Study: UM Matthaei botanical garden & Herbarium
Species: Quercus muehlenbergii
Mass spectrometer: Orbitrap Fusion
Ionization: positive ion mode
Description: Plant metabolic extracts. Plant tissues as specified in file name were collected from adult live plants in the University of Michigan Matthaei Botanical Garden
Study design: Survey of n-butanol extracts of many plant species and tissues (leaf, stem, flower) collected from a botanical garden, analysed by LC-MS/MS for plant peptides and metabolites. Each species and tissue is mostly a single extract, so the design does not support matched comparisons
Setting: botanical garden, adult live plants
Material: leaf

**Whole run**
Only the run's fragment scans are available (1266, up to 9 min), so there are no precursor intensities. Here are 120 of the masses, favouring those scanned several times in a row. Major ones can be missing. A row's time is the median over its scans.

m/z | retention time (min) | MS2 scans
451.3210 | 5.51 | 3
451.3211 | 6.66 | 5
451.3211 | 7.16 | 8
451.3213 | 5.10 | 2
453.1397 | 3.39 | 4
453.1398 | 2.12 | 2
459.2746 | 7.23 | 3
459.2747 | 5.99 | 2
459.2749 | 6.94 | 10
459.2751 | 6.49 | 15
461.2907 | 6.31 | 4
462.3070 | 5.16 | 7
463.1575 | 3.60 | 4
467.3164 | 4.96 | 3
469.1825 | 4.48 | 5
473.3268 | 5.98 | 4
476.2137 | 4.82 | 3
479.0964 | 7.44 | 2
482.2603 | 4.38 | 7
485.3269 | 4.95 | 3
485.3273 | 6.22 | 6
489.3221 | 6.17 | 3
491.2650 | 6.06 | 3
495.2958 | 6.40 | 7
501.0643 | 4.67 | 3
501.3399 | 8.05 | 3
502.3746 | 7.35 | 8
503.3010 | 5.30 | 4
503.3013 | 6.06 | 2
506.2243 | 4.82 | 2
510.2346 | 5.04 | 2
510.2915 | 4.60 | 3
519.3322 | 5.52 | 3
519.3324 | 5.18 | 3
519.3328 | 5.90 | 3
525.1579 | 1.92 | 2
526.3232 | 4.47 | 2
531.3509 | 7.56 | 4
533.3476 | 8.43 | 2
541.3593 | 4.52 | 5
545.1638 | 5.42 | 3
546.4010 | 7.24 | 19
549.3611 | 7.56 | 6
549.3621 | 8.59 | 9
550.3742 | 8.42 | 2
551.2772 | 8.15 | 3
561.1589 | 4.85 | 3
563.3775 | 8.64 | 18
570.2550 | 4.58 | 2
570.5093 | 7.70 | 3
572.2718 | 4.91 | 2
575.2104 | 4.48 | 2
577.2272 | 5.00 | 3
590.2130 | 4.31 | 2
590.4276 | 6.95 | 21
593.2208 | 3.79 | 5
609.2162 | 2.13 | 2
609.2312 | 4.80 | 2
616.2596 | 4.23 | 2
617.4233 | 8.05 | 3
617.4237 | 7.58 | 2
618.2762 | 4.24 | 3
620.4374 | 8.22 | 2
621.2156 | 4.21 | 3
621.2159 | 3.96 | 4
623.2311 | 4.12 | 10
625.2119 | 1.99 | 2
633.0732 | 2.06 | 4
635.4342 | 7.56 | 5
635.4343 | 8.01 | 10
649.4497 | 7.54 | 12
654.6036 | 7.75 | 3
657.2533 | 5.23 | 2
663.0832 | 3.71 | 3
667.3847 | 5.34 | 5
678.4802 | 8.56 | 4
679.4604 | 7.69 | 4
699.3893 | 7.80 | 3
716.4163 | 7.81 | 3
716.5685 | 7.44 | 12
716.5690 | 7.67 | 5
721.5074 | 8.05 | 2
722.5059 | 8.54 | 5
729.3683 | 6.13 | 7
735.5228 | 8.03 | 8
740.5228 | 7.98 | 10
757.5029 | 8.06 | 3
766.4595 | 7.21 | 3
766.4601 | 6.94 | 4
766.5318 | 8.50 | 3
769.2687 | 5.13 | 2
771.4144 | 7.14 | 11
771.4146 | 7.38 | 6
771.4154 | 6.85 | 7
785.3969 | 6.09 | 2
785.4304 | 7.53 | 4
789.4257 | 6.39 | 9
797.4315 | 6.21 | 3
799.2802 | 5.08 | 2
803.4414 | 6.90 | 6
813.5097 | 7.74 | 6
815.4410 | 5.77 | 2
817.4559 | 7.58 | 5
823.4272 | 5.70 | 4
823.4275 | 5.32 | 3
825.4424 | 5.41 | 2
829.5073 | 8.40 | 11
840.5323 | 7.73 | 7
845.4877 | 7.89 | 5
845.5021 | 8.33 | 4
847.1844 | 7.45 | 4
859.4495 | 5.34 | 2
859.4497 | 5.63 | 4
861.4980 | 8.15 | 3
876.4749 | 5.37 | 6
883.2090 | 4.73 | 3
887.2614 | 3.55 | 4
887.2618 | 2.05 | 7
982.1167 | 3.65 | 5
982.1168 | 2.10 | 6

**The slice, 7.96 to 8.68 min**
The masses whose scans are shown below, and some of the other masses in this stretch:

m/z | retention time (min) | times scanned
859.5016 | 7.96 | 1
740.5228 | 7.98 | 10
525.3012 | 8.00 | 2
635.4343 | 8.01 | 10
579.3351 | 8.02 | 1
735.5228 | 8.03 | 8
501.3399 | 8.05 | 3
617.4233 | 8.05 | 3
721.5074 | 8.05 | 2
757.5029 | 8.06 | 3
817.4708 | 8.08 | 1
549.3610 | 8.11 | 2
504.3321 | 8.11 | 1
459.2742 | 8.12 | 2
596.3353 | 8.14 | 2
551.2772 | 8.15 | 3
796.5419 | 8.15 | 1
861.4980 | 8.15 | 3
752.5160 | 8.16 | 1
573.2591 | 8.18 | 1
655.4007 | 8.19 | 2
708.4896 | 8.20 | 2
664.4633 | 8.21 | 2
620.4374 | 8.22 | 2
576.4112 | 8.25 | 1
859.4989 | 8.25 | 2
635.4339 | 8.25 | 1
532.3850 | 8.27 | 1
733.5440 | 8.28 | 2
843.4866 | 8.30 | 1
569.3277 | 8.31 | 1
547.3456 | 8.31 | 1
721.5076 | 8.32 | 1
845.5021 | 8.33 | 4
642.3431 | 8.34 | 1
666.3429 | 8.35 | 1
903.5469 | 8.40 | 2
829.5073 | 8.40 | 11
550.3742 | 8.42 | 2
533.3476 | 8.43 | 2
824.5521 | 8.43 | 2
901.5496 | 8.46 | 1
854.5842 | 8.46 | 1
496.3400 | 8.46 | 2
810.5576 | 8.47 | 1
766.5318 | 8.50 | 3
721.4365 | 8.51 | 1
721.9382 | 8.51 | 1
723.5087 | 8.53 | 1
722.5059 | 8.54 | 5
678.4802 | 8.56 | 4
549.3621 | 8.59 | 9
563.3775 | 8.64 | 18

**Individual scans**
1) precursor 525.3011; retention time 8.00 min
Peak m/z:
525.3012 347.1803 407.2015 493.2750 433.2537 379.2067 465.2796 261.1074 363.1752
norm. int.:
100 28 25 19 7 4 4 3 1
Mass differences fit CH4O to 493.2750, C2H4O2 to 465.2796. Formula candidates: C35H41O4+ 0.49. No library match.

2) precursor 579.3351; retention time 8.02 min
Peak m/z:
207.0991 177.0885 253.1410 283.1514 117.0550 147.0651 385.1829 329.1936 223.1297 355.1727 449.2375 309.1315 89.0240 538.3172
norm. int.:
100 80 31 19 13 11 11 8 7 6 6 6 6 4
Low-mass fragments fit 117.0550 C5H9O3+, 89.0240 C3H5O3+. No confident formula. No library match.

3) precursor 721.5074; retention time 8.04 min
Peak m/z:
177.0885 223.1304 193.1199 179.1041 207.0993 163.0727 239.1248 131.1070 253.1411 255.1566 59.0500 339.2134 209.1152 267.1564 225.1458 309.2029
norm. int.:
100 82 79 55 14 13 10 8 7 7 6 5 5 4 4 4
Low-mass fragments fit 131.1070 C7H15O2+, 59.0500 C3H7O+. No confident formula. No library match.

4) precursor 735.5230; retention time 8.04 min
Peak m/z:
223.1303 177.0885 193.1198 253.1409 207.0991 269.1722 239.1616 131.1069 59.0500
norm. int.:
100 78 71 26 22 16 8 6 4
Low-mass fragments fit 131.1069 C7H15O2+. Formula candidates: C37H76NaO12+ 0.25. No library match.

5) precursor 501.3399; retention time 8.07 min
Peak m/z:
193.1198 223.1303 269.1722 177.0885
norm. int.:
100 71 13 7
Formula candidates: C25H50NaO8+ 0.26. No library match.

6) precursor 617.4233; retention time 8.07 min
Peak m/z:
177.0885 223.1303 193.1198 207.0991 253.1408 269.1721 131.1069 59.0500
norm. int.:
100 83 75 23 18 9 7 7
Ion formula probably C40H57O5+. A better scan would help confirm this. Much of the strong signal is not assigned to this ion.

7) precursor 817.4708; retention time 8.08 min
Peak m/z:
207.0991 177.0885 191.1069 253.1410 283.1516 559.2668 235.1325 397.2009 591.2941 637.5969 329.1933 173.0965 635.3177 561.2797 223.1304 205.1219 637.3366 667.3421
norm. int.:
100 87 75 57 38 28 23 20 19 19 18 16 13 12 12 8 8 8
Ion formula probably C40H74KO14+. Another ion of the same compound would help confirm this. Much of the strong signal is not assigned to this ion.

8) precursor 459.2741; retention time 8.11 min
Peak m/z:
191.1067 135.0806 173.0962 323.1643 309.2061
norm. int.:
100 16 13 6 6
Likely CCCCOCCOCC(O)COc1ccc(C(C)(C)c2ccc(OCC3CO3)cc2)cc1 (C27H38O6, [M+H]+). Class: Benzene and substituted derivatives.
Peak formulas, by exact mass:
- 309.2061 C18H29O4+ (piece *C(C)(C)c1ccc(OCC(O)COCCOCCCC)cc1)
- 191.1067 C12H15O2+ (piece *C(C)(C)c1ccc(OCC2CO2)cc1)
- 173.0962 C12H13O+
- 135.0806 C9H11O+
Ranked candidates for C27H38O6 [M+H]+:
- CCCCOCCOCC(O)COc1ccc(C(C)(C)c2ccc(OCC3CO3)cc2)cc1 0.71
- other 0.29

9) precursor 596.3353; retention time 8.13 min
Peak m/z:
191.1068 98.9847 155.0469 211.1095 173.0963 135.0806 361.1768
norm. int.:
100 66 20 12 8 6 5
Ion C31H51NO8P+, likely [M+NH4]+ of C31H47O8P; structure open.
Peak formulas, by exact mass:
- 361.1768 C17H30O6P+
- 211.1095 C8H20O4P+
- 191.1068 C12H15O2+
- 173.0963 C12H13O+
- 155.0469 C4H12O4P+
- 135.0806 C9H11O+
- 98.9847 H4O4P+

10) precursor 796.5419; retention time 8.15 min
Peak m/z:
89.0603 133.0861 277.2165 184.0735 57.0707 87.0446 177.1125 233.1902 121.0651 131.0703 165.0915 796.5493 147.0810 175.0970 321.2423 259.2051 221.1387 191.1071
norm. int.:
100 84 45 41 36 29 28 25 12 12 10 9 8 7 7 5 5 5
Low-mass fragments fit 133.0861 C6H13O3+, 121.0651 C8H9O+, 89.0603 C4H9O2+, 87.0446 C4H7O2+, 57.0707 C4H9+. Possible markers: 133.0861 (polyethylene glycol unit), 89.0603 (polyethylene glycol unit). No confident formula. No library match.

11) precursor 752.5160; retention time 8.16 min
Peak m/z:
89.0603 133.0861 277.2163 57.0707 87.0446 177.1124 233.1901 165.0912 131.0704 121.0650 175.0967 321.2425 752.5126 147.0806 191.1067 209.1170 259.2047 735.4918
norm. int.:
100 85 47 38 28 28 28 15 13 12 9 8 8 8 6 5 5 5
Likely CC(C)(C)CC(C)(C)c1ccc(OCCOCCOCCOCCOCCOCCOCCOCCOCCOCCOCCOCCO)cc1 (C38H70O13, [M+NH4]+). Class: Benzene and substituted derivatives.
Peak formulas, by exact mass:
- 752.5126 C38H74NO13+ precursor
- 735.4918 C38H71O13+
- 321.2425 C20H33O3+ (piece *CCOCCOCCOc1ccc(C(C)(C)CC(C)(C)C)cc1)
- 277.2163 C18H29O2+ (piece *CCOCCOc1ccc(C(C)(C)CC(C)(C)C)cc1)
- 259.2047 C18H27O+
- 233.1901 C16H25O+ (piece *CCOc1ccc(C(C)(C)CC(C)(C)C)cc1)
- 209.1170 C12H17O3+
- 191.1067 C12H15O2+
- 177.1124 C8H17O4+ (piece *CCOCCOCCOCCO)
- 175.0967 C8H15O4+
- 165.0912 C10H13O2+
- 147.0806 C10H11O+
- 133.0861 C6H13O3+ (piece *CCOCCOCCO)
- 131.0704 C6H11O3+
- 121.0650 C8H9O+
- 89.0603 C4H9O2+ (piece *CCOCCO)
- 87.0446 C4H7O2+
- 57.0707 C4H9+ (piece *C(C)(C)C)
Ranked candidates for C38H70O13 [M+NH4]+:
- CC(C)(C)CC(C)(C)c1ccc(OCCOCCOCCOCCOCCOCCOCCOCCOCCOCCOCCOCCO)cc1 0.74
- CCCCCCCCc1ccc(OCCOCCOCCOCCOCCOCCOCCOCCOCCOCCOCCOCCO)cc1 0.04
- other 0.22

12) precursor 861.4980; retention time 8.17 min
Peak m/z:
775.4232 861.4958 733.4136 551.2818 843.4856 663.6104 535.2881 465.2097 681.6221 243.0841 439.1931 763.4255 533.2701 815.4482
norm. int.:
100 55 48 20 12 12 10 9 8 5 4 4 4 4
Ion formula probably C45H74NaO14+.
Peak formulas, by exact mass:
- 861.4958 C45H74NaO14+ precursor
- 843.4856 C45H72NaO13+
- 775.4232 C40H64NaO13+
- 551.2818 C27H44NaO10+
- 533.2701 C27H42NaO9+
- 465.2097 C22H34NaO9+
- 243.0841 C9H16NaO6+

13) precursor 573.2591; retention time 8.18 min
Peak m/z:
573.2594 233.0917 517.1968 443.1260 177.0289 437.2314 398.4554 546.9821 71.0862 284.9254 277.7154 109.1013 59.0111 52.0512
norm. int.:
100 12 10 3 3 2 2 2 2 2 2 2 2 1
Ion C29H43NaO8P+, likely [M+Na]+ of C29H43O8P; structure open. Another ion of the same compound would help confirm this.
Peak formulas, by exact mass:
- 573.2594 C29H43NaO8P+ precursor
- 517.1968 C25H35NaO8P+
- 443.1260 C21H25NaO7P+
- 233.0917 C8H19NaO4P+
- 177.0289 C4H11NaO4P+
- 109.1013 C8H13+
- 71.0862 C5H11+

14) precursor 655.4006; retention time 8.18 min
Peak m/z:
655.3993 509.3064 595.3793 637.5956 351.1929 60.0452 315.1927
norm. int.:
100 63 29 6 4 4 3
Mass differences fit C2H4O2 to 595.3793. Low-mass fragments fit 60.0452 C2H6NO+. No confident formula. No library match.

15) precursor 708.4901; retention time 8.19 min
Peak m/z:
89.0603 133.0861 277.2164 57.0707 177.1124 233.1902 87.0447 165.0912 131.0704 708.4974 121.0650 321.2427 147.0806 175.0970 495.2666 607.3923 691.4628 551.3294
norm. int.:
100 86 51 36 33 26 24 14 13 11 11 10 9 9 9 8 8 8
Tentatively Octoxynol-11, CC(C)(C)CC(C)(C)c1ccc(OCCOCCOCCOCCOCCOCCOCCOCCOCCOCCOCCO)cc1 (C36H66O12, [M+NH4]+).
Peak formulas, by exact mass:
- 708.4974 C36H70NO12+ precursor
- 691.4628 C36H67O12+
- 321.2427 C20H33O3+
- 277.2164 C18H29O2+
- 233.1902 C16H25O+
- 177.1124 C8H17O4+
- 175.0970 C8H15O4+
- 165.0912 C10H13O2+
- 147.0806 C10H11O+
- 133.0861 C6H13O3+
- 131.0704 C6H11O3+
- 121.0650 C8H9O+
- 89.0603 C4H9O2+
- 87.0447 C4H7O2+
- 57.0707 C4H9+
Ranked candidates for C36H66O12 [M+NH4]+:
- Octoxynol-11, CC(C)(C)CC(C)(C)c1ccc(OCCOCCOCCOCCOCCOCCOCCOCCOCCOCCOCCO)cc1 0.57
- CCCCCCCCc1ccc(OCCOCCOCCOCCOCCOCCOCCOCCOCCOCCOCCO)cc1 0.08
- other 0.35

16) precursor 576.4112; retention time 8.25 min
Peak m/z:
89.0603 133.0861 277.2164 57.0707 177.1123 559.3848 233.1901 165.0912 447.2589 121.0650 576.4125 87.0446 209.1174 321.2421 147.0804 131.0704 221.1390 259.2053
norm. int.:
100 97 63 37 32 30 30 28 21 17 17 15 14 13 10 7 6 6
Tentatively Anapoe-X-114, CC(C)(C)CC(C)(C)c1ccc(OCCOCCOCCOCCOCCOCCOCCOCCO)cc1 (C30H54O9, [M+NH4]+).
Peak formulas, by exact mass:
- 576.4125 C30H58NO9+ precursor
- 559.3848 C30H55O9+
- 447.2589 C22H39O9+
- 277.2164 C18H29O2+
- 259.2053 C18H27O+
- 233.1901 C16H25O+
- 221.1390 C10H21O5+
- 209.1174 C12H17O3+
- 177.1123 C8H17O4+
- 165.0912 C10H13O2+
- 147.0804 C10H11O+
- 133.0861 C6H13O3+
- 131.0704 C6H11O3+
- 121.0650 C8H9O+
- 89.0603 C4H9O2+
- 87.0446 C4H7O2+
- 57.0707 C4H9+
Ranked candidates for C30H54O9 [M+NH4]+:
- Anapoe-X-114, CC(C)(C)CC(C)(C)c1ccc(OCCOCCOCCOCCOCCOCCOCCOCCO)cc1 0.54
- CCCCCCCCc1ccc(OCCOCCOCCOCCOCCOCCOCCOCCO)cc1 0.11
- other 0.35

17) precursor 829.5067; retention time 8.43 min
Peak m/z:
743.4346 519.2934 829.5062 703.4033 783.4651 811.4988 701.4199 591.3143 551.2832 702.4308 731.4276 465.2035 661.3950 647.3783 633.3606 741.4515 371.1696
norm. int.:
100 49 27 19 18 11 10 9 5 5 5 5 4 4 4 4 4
Ion formula probably C45H74NaO12+. A better scan would help confirm this.
Peak formulas, by exact mass:
- 829.5062 C45H74NaO12+ precursor
- 811.4988 C45H72NaO11+
- 783.4651 C43H68NaO11+
- 633.3606 C33H54NaO10+

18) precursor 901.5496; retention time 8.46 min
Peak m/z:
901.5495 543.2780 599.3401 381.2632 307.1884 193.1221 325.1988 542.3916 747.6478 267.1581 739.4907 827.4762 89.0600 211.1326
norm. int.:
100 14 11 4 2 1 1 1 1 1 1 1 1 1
Ion formula probably C42H81N2O18+. Another ion of the same compound would help confirm this.
Peak formulas, by exact mass:
- 901.5495 C42H81N2O18+ precursor
- 827.4762 C38H71N2O17+
- 599.3401 C26H51N2O13+
- 543.2780 C22H43N2O13+
- 542.3916 C26H56NO10+
- 381.2632 C22H37O5+
- 325.1988 C13H29N2O7+
- 267.1581 C15H23O4+
- 211.1326 C12H19O3+
- 193.1221 C12H17O2+
- 89.0600 C4H9O2+

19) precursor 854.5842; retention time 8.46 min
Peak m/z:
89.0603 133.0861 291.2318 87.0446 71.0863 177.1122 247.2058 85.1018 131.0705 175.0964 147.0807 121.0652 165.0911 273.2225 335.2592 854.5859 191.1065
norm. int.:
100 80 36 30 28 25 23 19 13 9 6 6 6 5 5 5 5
[M+NH4]+ of C43H80O15; a weak lead is CCCCCCCCCc1ccc(OCCOCCOCCOCCOCCOCCOCCOCCOCCOCCOCCOCCOCCOCCO)cc1 or something close to it. Class: Phenol ethers.
Peak formulas, by exact mass:
- 854.5859 C43H84NO15+ precursor
- 335.2592 C21H35O3+
- 291.2318 C19H31O2+
- 273.2225 C19H29O+
- 247.2058 C17H27O+
- 191.1065 C12H15O2+
- 177.1122 C8H17O4+
- 175.0964 C8H15O4+
- 165.0911 C10H13O2+
- 147.0807 C10H11O+
- 133.0861 C6H13O3+
- 131.0705 C6H11O3+
- 121.0652 C8H9O+
- 89.0603 C4H9O2+
- 87.0446 C4H7O2+
- 85.1018 C6H13+
- 71.0863 C5H11+
Ranked candidates for C43H80O15 [M+NH4]+:
- CCCCCCCCCc1ccc(OCCOCCOCCOCCOCCOCCOCCOCCOCCOCCOCCOCCOCCOCCO)cc1 0.33
- CCC(C)CCC(CC)c1ccc(OCCOCCOCCOCCOCCOCCOCCOCCOCCOCCOCCOCCOCCOCCO)cc1 0.06
- CCCCCCC(C)(C)c1ccc(OCCOCCOCCOCCOCCOCCOCCOCCOCCOCCOCCOCCOCCOCCO)cc1 0.04
- other 0.57

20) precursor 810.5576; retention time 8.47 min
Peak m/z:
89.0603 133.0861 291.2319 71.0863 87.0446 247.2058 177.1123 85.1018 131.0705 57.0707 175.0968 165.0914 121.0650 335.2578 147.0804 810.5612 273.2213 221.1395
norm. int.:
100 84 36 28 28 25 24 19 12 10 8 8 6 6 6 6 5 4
[M+NH4]+ of C41H76O14; a weak lead is CCCCCCCCCc1ccc(OCCOCCOCCOCCOCCOCCOCCOCCOCCOCCOCCOCCOCCO)cc1 or something close to it.
Peak formulas, by exact mass:
- 810.5612 C41H80NO14+ precursor
- 335.2578 C21H35O3+
- 291.2319 C19H31O2+
- 273.2213 C19H29O+
- 247.2058 C17H27O+
- 221.1395 C10H21O5+
- 177.1123 C8H17O4+
- 175.0968 C8H15O4+
- 165.0914 C10H13O2+
- 147.0804 C10H11O+
- 133.0861 C6H13O3+
- 131.0705 C6H11O3+
- 121.0650 C8H9O+
- 89.0603 C4H9O2+
- 87.0446 C4H7O2+
- 85.1018 C6H13+
- 71.0863 C5H11+
- 57.0707 C4H9+
Ranked candidates for C41H76O14 [M+NH4]+:
- CCCCCCCCCc1ccc(OCCOCCOCCOCCOCCOCCOCCOCCOCCOCCOCCOCCOCCO)cc1 0.23
- CCCCCCC(C)(C)c1ccc(OCCOCCOCCOCCOCCOCCOCCOCCOCCOCCOCCOCCOCCO)cc1 0.05
- CCC(C)CCC(CC)c1ccc(OCCOCCOCCOCCOCCOCCOCCOCCOCCOCCOCCOCCOCCO)cc1 0.05
- CCCCCC(C)(CC)c1ccc(OCCOCCOCCOCCOCCOCCOCCOCCOCCOCCOCCOCCOCCO)cc1 0.03
- other 0.64

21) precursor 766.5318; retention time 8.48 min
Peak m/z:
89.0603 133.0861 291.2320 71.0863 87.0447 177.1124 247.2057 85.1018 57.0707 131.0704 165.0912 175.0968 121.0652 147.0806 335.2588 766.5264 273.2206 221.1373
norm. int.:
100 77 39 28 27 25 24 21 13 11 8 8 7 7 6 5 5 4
[M+NH4]+ of C39H72O13; a weak lead is CCCCCCCCCc1ccc(OCCOCCOCCOCCOCCOCCOCCOCCOCCOCCOCCOCCO)cc1 or something close to it.
Peak formulas, by exact mass:
- 766.5264 C39H76NO13+ precursor
- 335.2588 C21H35O3+
- 291.2320 C19H31O2+
- 273.2206 C19H29O+
- 247.2057 C17H27O+
- 177.1124 C8H17O4+
- 175.0968 C8H15O4+
- 165.0912 C10H13O2+
- 147.0806 C10H11O+
- 133.0861 C6H13O3+
- 131.0704 C6H11O3+
- 121.0652 C8H9O+
- 89.0603 C4H9O2+
- 87.0447 C4H7O2+
- 85.1018 C6H13+
- 71.0863 C5H11+
- 57.0707 C4H9+
Ranked candidates for C39H72O13 [M+NH4]+:
- CCCCCCCCCc1ccc(OCCOCCOCCOCCOCCOCCOCCOCCOCCOCCOCCOCCO)cc1 0.33
- CCCCCCC(C)(C)c1ccc(OCCOCCOCCOCCOCCOCCOCCOCCOCCOCCOCCOCCO)cc1 0.04
- other 0.63

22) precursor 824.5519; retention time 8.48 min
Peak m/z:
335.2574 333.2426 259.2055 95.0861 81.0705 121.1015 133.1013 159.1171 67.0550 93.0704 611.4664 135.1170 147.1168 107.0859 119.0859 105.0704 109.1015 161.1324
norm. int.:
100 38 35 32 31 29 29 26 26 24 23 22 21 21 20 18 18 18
Ion formula probably C45H78NO12+. Another ion of the same compound would help confirm this.
Peak formulas, by exact mass:
- 611.4664 C39H63O5+
- 335.2574 C21H35O3+
- 333.2426 C21H33O3+
- 259.2055 C18H27O+
- 161.1324 C12H17+
- 159.1171 C12H15+
- 147.1168 C11H15+
- 135.1170 C10H15+
- 133.1013 C10H13+
- 121.1015 C9H13+
- 119.0859 C9H11+
- 109.1015 C8H13+
- 107.0859 C8H11+
- 105.0704 C8H9+
- 95.0861 C7H11+
- 93.0704 C7H9+
- 81.0705 C6H9+
- 67.0550 C5H7+

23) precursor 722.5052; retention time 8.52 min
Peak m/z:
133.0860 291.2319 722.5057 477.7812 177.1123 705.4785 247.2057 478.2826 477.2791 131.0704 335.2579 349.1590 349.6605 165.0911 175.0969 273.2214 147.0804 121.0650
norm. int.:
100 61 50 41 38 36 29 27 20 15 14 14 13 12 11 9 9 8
[M+NH4]+ of C37H68O12; a weak lead is CCCCCCCCCc1ccc(OCCOCCOCCOCCOCCOCCOCCOCCOCCOCCOCCO)cc1 or something close to it. Class: Phenol ethers.
Peak formulas, by exact mass:
- 722.5057 C37H72NO12+ precursor
- 705.4785 C37H69O12+
- 335.2579 C21H35O3+
- 291.2319 C19H31O2+
- 273.2214 C19H29O+
- 247.2057 C17H27O+
- 177.1123 C8H17O4+
- 175.0969 C8H15O4+
- 165.0911 C10H13O2+
- 147.0804 C10H11O+
- 133.0860 C6H13O3+
- 131.0704 C6H11O3+
- 121.0650 C8H9O+
Ranked candidates for C37H68O12 [M+NH4]+:
- CCCCCCCCCc1ccc(OCCOCCOCCOCCOCCOCCOCCOCCOCCOCCOCCO)cc1 0.39
- CCCCCCC(C)(C)c1ccc(OCCOCCOCCOCCOCCOCCOCCOCCOCCOCCOCCO)cc1 0.05
- CCC(C)CCC(CC)c1ccc(OCCOCCOCCOCCOCCOCCOCCOCCOCCOCCOCCO)cc1 0.05
- CCCCCC(C)(CC)c1ccc(OCCOCCOCCOCCOCCOCCOCCOCCOCCOCCOCCO)cc1 0.04
- other 0.47

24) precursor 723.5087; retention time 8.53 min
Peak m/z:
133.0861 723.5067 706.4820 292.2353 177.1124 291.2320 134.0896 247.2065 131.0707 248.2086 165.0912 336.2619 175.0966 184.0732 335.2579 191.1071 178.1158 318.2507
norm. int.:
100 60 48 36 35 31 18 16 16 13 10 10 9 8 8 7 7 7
[M+NH4]+ of C37H68O12; a weak lead is CCCCCCCCCc1ccc(OCCOCCOCCOCCOCCOCCOCCOCCOCCOCCOCCO)cc1 or something close to it. Class: Phenol ethers. The selected precursor is its M+1 isotope peak.

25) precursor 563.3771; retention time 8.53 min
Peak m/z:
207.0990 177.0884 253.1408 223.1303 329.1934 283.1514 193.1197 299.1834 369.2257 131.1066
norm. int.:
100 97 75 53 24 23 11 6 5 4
Formula candidates: C27H56NaO10+ 0.60. If right, neutral C27H56O10, [M+Na]+. If C27H56NaO10+: assigned ions: 329.1934 C15H30NaO6+, 299.1834 C14H28NaO5+, 131.1066 C7H15O2+. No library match.

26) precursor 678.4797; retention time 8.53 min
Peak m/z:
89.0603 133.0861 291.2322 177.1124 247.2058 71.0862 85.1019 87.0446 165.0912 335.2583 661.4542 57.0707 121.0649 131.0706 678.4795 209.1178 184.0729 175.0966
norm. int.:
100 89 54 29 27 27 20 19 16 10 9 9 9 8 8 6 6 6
[M+NH4]+ of C35H64O11; a weak lead is CCCCCCCCCc1ccc(OCCOCCOCCOCCOCCOCCOCCOCCOCCOCCO)cc1 or something close to it.
Peak formulas, by exact mass:
- 678.4795 C35H68NO11+ precursor
- 661.4542 C35H65O11+
- 335.2583 C21H35O3+
- 291.2322 C19H31O2+
- 247.2058 C17H27O+
- 209.1178 C12H17O3+
- 177.1124 C8H17O4+
- 175.0966 C8H15O4+
- 165.0912 C10H13O2+
- 133.0861 C6H13O3+
- 131.0706 C6H11O3+
- 121.0649 C8H9O+
- 89.0603 C4H9O2+
- 87.0446 C4H7O2+
- 85.1019 C6H13+
- 71.0862 C5H11+
- 57.0707 C4H9+
Ranked candidates for C35H64O11 [M+NH4]+:
- CCCCCCCCCc1ccc(OCCOCCOCCOCCOCCOCCOCCOCCOCCOCCO)cc1 0.18
- CCCCCCC(C)(C)c1ccc(OCCOCCOCCOCCOCCOCCOCCOCCOCCOCCO)cc1 0.14
- CC(C)CC(C)CC(C)c1ccc(OCCOCCOCCOCCOCCOCCOCCOCCOCCOCCO)cc1 0.06
- other 0.62

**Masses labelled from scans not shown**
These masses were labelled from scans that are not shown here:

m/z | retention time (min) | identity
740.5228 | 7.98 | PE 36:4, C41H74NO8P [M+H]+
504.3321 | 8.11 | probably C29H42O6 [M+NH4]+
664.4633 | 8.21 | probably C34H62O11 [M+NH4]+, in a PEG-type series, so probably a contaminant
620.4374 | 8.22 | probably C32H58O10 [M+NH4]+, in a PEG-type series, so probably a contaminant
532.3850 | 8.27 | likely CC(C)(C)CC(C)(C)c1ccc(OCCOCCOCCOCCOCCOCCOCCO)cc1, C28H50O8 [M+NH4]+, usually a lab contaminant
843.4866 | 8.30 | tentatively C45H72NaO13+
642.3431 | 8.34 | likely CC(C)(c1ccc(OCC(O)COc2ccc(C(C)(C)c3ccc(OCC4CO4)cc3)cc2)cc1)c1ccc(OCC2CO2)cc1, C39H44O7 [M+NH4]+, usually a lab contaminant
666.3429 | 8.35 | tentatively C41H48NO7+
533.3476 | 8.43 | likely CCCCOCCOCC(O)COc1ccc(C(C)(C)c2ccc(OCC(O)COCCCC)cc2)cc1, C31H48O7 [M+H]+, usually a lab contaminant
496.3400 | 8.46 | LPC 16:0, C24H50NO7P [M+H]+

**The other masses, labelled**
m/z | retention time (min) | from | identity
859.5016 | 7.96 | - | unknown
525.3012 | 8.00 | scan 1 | unknown
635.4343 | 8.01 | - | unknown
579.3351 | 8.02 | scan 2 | unknown
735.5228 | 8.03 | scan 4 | unknown
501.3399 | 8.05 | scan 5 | unknown
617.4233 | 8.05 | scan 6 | tentatively C40H57O5+ (the spectrum may be mixed)
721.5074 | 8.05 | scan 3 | unknown
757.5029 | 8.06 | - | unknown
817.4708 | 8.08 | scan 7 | tentatively C40H74KO14+ (the spectrum may be mixed)
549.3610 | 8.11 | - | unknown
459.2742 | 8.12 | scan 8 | likely CCCCOCCOCC(O)COc1ccc(C(C)(C)c2ccc(OCC3CO3)cc2)cc1, C27H38O6 [M+H]+, usually a lab contaminant
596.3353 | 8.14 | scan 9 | probably C31H47O8P [M+NH4]+
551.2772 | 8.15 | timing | probably [M+H]+ of the molecule that gives 573.2591 (C29H43O8P)
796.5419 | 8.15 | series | likely an ethoxylated polymer, in a series with steps of C2H4O
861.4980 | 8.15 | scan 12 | tentatively C45H74NaO14+
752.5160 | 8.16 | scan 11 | likely CC(C)(C)CC(C)(C)c1ccc(OCCOCCOCCOCCOCCOCCOCCOCCOCCOCCOCCOCCO)cc1, C38H70O13 [M+NH4]+, usually a lab contaminant
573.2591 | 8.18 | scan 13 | probably C29H43O8P [M+Na]+
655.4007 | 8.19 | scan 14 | unknown
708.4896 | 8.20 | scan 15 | tentatively Octoxynol-11, C36H66O12 [M+NH4]+, usually a lab contaminant
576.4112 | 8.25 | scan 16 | tentatively Anapoe-X-114, C30H54O9 [M+NH4]+, usually a lab contaminant
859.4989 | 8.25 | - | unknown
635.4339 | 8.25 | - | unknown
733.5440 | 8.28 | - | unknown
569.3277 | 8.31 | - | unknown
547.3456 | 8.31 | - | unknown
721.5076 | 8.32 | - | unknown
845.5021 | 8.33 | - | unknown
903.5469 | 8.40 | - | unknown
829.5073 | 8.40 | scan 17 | tentatively C45H74NaO12+
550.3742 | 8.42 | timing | probably [M+NH4]+ of the molecule that gives 533.3476 (C31H48O7), usually a lab contaminant
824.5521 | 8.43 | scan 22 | tentatively C45H78NO12+
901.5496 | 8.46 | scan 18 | tentatively C42H81N2O18+
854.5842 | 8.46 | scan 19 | tentatively CCCCCCCCCc1ccc(OCCOCCOCCOCCOCCOCCOCCOCCOCCOCCOCCOCCOCCOCCO)cc1 or an isomer, C43H80O15 [M+NH4]+, usually a lab contaminant
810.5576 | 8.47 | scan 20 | tentatively CCCCCCCCCc1ccc(OCCOCCOCCOCCOCCOCCOCCOCCOCCOCCOCCOCCOCCO)cc1 or an isomer, C41H76O14 [M+NH4]+, usually a lab contaminant
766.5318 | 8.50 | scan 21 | tentatively CCCCCCCCCc1ccc(OCCOCCOCCOCCOCCOCCOCCOCCOCCOCCOCCOCCO)cc1 or an isomer, C39H72O13 [M+NH4]+, usually a lab contaminant
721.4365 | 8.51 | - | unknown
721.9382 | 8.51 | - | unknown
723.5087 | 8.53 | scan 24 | perhaps an isotope peak of C37H72NO12+
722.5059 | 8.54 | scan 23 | tentatively CCCCCCCCCc1ccc(OCCOCCOCCOCCOCCOCCOCCOCCOCCOCCOCCO)cc1 or an isomer, C37H68O12 [M+NH4]+, usually a lab contaminant
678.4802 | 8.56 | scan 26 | tentatively CCCCCCCCCc1ccc(OCCOCCOCCOCCOCCOCCOCCOCCOCCOCCO)cc1 or an isomer, C35H64O11 [M+NH4]+, usually a lab contaminant
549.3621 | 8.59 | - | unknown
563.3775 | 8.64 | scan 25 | unknown

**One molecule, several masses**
- At 8.18 min, 2 masses probably come from one molecule, C29H43O8P: 573.2591 [M+Na]+ and 551.2772 [M+H]+.
- At 8.43 min, 2 masses probably come from one molecule, likely CCCCOCCOCC(O)COc1ccc(C(C)(C)c2ccc(OCC(O)COCCCC)cc2)cc1 (C31H48O7), usually a lab contaminant: 533.3476 [M+H]+ and 550.3742 [M+NH4]+.